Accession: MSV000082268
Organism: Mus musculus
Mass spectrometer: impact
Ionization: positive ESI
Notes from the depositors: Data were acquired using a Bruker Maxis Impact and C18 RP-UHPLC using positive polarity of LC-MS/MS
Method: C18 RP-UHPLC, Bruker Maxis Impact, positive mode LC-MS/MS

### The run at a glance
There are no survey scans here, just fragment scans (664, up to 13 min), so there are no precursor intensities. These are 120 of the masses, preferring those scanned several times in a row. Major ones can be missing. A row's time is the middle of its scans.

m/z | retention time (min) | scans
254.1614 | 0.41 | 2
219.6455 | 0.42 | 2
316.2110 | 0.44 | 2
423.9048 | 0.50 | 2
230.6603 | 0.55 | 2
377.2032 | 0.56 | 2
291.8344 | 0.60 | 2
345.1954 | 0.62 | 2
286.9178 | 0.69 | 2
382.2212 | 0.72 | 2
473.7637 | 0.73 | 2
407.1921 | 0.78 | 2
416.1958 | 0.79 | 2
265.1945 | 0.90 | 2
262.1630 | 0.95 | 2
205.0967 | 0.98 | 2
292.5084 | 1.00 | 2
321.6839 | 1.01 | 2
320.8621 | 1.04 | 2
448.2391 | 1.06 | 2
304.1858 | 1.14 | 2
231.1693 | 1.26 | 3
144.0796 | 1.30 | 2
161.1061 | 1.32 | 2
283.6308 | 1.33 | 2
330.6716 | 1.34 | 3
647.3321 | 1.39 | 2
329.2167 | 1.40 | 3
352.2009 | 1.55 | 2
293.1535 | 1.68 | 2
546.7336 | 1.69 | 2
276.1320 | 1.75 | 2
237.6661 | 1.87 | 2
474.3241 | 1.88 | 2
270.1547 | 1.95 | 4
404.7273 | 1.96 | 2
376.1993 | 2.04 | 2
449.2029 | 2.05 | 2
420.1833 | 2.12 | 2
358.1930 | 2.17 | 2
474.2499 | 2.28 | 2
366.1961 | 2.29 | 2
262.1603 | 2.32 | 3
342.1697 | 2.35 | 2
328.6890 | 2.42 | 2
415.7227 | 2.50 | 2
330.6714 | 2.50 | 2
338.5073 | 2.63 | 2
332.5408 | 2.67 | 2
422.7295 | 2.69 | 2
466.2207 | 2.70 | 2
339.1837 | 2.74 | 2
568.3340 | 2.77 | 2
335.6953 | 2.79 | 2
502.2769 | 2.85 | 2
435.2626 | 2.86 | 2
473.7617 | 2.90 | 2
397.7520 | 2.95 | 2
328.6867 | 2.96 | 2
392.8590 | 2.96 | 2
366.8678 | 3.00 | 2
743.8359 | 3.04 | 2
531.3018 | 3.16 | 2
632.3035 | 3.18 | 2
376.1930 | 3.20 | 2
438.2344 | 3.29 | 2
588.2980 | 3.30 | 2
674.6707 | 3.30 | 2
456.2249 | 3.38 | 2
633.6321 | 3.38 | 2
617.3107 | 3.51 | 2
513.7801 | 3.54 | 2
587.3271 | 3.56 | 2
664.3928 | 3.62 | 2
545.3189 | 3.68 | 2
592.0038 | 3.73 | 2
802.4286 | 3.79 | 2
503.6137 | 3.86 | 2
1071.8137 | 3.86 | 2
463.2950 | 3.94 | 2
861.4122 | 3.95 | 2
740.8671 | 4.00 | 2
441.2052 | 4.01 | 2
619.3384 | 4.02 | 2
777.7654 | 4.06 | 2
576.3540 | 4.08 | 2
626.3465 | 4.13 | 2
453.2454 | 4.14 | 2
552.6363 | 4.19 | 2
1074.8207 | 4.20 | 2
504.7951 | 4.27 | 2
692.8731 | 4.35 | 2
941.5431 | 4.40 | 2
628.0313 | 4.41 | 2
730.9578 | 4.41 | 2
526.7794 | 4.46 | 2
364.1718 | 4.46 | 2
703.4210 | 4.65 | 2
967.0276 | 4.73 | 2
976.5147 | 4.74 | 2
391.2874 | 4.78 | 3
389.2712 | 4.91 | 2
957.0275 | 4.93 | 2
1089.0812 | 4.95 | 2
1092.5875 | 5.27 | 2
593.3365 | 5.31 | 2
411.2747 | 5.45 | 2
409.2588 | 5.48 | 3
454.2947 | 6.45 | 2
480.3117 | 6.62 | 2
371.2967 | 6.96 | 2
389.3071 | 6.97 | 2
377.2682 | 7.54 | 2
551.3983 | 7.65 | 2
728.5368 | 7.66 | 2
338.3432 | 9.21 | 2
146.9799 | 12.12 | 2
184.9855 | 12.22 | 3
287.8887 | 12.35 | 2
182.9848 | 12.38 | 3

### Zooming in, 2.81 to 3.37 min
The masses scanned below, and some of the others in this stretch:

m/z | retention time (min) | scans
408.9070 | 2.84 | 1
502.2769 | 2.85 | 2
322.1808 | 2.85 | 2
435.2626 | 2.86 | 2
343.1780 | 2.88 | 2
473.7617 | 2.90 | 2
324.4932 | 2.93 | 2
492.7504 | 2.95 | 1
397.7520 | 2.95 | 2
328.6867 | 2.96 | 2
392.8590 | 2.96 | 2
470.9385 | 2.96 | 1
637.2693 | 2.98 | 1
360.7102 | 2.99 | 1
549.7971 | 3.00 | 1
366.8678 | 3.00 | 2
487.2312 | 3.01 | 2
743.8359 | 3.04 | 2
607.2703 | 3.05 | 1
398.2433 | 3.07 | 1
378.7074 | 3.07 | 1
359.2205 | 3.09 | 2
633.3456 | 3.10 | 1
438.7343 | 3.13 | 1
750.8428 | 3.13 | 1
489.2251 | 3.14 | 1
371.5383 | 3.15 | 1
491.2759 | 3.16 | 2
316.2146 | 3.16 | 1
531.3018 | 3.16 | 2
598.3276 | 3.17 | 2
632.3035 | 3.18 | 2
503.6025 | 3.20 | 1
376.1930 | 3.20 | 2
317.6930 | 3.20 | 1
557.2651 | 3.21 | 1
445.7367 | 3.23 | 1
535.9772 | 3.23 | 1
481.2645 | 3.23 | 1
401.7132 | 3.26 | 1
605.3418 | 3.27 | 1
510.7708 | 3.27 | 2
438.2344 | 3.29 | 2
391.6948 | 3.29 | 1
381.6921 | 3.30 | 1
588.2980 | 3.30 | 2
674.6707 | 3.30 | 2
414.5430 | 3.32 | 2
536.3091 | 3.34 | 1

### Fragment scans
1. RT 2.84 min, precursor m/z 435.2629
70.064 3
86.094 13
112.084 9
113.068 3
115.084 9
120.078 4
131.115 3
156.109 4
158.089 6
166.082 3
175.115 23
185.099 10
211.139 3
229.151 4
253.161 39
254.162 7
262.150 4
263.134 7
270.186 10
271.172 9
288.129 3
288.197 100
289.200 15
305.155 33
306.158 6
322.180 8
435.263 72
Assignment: Ion formula probably C22H35N4O5+. This spectrum alone may not be enough to confirm it.

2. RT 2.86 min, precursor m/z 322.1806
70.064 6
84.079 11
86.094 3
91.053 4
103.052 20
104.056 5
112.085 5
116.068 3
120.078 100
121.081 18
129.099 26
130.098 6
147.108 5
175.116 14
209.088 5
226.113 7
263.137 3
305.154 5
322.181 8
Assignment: C16H24N3O4+; most likely C16H23N3O4 as [M+H]+. No structure assigned. A better scan would help confirm this.

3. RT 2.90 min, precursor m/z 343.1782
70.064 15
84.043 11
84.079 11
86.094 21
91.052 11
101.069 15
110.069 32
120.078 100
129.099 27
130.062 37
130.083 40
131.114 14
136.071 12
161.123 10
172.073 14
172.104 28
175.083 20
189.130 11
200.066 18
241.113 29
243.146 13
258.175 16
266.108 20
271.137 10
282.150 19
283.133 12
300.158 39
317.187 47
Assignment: Ion formula probably C18H23N4O3+. This spectrum alone may not be enough to confirm it.

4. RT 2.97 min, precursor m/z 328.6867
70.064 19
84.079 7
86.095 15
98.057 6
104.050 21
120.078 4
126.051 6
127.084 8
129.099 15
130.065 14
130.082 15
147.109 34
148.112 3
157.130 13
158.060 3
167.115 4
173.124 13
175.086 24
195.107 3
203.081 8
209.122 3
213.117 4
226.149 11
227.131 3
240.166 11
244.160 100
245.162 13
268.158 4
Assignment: Low-mass fragments fit 104.050 C7H6N+, 70.064 C4H8N+. Commonly read as 70.064 (proline immonium), though other structures fit.

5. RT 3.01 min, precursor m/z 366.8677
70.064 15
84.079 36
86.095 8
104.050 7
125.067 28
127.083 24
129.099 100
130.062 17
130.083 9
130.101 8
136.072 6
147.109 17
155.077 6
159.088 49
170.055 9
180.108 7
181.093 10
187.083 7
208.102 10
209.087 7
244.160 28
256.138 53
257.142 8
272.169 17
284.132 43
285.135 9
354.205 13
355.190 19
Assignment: Low-mass fragments fit 104.050 C7H6N+.

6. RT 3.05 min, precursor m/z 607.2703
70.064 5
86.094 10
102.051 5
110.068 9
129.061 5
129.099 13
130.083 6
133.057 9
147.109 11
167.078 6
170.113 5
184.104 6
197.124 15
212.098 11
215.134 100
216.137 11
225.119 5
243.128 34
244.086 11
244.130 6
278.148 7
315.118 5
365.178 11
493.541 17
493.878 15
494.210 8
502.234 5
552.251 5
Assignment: Ion formula probably C25H40N6NaO10+. Another ion of the same compound would help confirm this.

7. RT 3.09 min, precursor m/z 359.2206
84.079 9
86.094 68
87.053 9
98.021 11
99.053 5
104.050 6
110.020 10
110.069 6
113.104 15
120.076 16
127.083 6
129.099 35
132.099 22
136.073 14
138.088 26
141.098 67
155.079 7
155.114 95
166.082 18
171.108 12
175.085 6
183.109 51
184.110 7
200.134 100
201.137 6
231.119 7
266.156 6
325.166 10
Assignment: Ion formula probably C20H32NaO4+. This spectrum alone may not be enough to confirm it. Some main peaks are unassigned, so the spectrum may be mixed.

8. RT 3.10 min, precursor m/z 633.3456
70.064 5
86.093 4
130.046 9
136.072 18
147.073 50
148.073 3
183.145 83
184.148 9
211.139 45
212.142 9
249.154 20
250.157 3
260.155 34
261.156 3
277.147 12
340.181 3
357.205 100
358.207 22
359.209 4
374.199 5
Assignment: Ion formula probably C27H49N6O11+. This spectrum alone may not be enough to confirm it.

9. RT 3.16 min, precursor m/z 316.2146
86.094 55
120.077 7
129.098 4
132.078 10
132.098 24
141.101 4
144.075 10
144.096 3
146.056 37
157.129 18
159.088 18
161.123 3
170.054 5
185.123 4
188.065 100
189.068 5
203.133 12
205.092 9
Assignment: Composition C16H30NO5+; not identified further. A better scan would help confirm this. Some main peaks are unassigned, so the spectrum may be mixed.

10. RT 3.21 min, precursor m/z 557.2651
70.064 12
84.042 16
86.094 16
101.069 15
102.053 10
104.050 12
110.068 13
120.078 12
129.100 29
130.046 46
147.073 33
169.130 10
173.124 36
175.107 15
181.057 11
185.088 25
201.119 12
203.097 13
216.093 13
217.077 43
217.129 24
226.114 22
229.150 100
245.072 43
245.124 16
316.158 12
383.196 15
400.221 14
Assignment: Low-mass fragments fit 104.050 C7H6N+, 70.064 C4H8N+.

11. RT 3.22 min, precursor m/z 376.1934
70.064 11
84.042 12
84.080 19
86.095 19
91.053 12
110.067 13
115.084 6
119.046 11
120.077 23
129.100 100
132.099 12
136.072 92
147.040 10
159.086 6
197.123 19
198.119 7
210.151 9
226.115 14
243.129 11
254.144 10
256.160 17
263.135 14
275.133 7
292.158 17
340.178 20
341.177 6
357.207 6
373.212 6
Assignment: Low-mass fragments fit 84.080 C5H10N+, 70.064 C4H8N+. Commonly read as 84.080 (lysine or pipecolate immonium), though other structures fit.

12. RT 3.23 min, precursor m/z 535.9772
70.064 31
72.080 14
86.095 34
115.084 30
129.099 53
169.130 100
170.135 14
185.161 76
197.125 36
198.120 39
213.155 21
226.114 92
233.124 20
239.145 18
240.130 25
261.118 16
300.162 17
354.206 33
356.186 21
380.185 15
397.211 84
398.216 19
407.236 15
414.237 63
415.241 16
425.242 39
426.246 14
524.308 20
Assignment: Low-mass fragments fit 72.080 C4H10N+, 70.064 C4H8N+. Commonly read as 70.064 (proline immonium), though other structures fit.

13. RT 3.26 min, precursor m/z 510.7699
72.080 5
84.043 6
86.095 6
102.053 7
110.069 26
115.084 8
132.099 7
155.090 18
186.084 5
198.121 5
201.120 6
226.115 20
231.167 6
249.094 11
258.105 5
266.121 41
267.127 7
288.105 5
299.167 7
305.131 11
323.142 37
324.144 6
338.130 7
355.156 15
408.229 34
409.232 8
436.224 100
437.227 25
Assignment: Low-mass fragments fit 86.095 C5H12N+, 72.080 C4H10N+.

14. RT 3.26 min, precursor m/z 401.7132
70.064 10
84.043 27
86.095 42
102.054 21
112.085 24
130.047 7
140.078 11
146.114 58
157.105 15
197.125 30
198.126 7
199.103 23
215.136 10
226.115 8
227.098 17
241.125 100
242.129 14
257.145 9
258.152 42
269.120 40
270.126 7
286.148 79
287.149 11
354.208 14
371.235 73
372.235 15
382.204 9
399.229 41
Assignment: Low-mass fragments fit 102.054 C4H8NO2+, 86.095 C5H12N+, 70.064 C4H8N+. Commonly read as 86.095 (leucine or isoleucine immonium), though other structures fit.

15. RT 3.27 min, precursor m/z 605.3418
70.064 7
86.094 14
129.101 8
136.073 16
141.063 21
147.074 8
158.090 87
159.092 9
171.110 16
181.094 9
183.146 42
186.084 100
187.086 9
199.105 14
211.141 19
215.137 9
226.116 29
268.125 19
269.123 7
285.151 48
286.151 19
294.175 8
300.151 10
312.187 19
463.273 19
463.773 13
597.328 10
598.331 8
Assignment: Low-mass fragments fit 70.064 C4H8N+.

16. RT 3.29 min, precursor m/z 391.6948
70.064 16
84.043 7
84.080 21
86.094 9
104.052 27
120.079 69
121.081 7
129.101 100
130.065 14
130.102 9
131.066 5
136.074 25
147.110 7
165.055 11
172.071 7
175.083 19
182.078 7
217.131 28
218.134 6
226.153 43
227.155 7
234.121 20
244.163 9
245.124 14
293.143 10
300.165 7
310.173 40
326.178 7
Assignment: Low-mass fragments fit 84.080 C5H10N+, 70.064 C4H8N+. Commonly read as 84.080 (lysine or pipecolate immonium), 70.064 (proline immonium), though other structures fit.

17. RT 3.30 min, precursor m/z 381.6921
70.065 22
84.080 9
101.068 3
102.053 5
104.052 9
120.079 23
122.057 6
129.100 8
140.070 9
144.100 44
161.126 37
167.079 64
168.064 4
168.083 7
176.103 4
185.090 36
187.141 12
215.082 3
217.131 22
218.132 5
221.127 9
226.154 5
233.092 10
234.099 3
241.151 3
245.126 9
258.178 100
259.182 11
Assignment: Low-mass fragments fit 84.080 C5H10N+, 70.065 C4H8N+. Commonly read as 70.065 (proline immonium), though other structures fit.

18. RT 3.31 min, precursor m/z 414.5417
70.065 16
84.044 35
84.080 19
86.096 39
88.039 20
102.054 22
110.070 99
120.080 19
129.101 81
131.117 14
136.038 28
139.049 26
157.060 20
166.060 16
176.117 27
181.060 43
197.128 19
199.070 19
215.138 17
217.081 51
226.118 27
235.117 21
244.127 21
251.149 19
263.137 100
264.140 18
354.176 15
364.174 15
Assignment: Low-mass fragments fit 102.054 C4H8NO2+, 88.039 C3H6NO2+, 86.096 C5H12N+, 84.080 C5H10N+, 70.065 C4H8N+. Commonly read as 86.096 (leucine or isoleucine immonium), 84.080 (lysine or pipecolate immonium), 70.065 (proline immonium), though other structures fit.

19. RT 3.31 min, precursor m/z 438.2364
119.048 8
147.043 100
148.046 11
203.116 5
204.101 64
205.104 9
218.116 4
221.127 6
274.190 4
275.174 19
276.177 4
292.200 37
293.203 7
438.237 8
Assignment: [M+H]+ of C25H31N3O4, probably Dicoumaroyl Spermidine, O=C(C=Cc1ccc(O)cc1)NCCCCNCCCNC(=O)C=Cc1ccc(O)cc1. Class: Benzene and substituted derivatives.
Chance of each structure for C25H31N3O4 [M+H]+:
- Dicoumaroyl Spermidine, O=C(C=Cc1ccc(O)cc1)NCCCCNCCCNC(=O)C=Cc1ccc(O)cc1 (74%)
- O=C1CC(c2ccc(O)cc2)NCCCN(C(=O)C=Cc2ccc(O)cc2)CCCCN1 (7%)
- other (19%)

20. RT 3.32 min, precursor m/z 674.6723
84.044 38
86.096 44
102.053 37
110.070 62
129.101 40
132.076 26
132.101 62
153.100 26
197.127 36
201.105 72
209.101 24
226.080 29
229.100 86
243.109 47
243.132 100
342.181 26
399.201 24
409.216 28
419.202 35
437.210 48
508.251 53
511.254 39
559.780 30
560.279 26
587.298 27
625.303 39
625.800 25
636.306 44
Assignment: Low-mass fragments fit 86.096 C5H12N+. Commonly read as 86.096 (leucine or isoleucine immonium), though other structures fit.

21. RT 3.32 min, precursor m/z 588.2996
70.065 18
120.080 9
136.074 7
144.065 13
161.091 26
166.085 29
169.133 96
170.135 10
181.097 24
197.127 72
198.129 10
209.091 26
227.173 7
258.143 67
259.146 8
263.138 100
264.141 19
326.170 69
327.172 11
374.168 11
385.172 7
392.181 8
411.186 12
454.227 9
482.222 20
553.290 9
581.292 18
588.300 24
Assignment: Low-mass fragments fit 161.091 C6H13N2O3+, 70.065 C4H8N+. Commonly read as 70.065 (proline immonium), though other structures fit.

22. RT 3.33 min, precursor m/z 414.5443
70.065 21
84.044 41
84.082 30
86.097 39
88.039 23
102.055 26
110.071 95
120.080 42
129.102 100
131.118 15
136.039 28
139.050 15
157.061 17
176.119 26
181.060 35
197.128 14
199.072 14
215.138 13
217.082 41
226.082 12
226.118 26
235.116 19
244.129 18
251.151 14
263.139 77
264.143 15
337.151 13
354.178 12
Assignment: Low-mass fragments fit 102.055 C4H8NO2+, 88.039 C3H6NO2+, 86.097 C5H12N+, 84.082 C5H10N+, 84.044 C4H6NO+. Commonly read as 86.097 (leucine or isoleucine immonium), 84.082 (lysine or pipecolate immonium), 84.044 (glutamate or glutamine fragment), though other structures fit.

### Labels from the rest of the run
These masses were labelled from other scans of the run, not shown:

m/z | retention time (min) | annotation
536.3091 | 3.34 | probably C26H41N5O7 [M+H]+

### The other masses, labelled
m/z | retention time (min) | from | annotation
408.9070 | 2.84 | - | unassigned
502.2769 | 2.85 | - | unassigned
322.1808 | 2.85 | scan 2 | probably C16H23N3O4 [M+H]+
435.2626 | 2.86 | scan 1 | tentatively C22H35N4O5+
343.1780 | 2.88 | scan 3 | tentatively C18H23N4O3+
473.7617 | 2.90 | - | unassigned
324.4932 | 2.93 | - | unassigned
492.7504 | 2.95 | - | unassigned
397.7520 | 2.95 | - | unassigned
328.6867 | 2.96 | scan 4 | unassigned
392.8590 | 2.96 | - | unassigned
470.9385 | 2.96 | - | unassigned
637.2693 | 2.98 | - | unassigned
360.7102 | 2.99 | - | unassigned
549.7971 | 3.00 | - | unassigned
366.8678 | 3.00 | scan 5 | unassigned
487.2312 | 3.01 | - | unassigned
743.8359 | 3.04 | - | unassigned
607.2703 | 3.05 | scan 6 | tentatively C25H40N6NaO10+
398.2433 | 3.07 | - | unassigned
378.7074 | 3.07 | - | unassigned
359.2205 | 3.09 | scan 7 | tentatively C20H32NaO4+ (the spectrum may be mixed)
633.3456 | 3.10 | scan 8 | tentatively C27H49N6O11+
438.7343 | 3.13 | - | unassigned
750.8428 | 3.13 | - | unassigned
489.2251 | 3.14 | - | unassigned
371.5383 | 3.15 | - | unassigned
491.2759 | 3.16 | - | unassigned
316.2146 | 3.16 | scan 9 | probably C16H30NO5+ (the spectrum may be mixed)
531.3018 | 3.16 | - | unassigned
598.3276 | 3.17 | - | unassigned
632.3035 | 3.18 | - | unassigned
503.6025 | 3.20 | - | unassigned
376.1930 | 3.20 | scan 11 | unassigned
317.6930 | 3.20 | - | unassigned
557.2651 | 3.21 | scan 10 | unassigned
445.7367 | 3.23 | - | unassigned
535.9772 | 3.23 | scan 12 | unassigned
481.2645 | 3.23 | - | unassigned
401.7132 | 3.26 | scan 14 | unassigned
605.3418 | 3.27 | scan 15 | unassigned
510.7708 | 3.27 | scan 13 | unassigned
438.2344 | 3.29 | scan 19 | likely Dicoumaroyl Spermidine, C25H31N3O4 [M+H]+
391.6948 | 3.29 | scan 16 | unassigned
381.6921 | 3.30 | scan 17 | unassigned
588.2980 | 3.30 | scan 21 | unassigned
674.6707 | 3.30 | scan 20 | unassigned
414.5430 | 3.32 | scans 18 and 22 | unassigned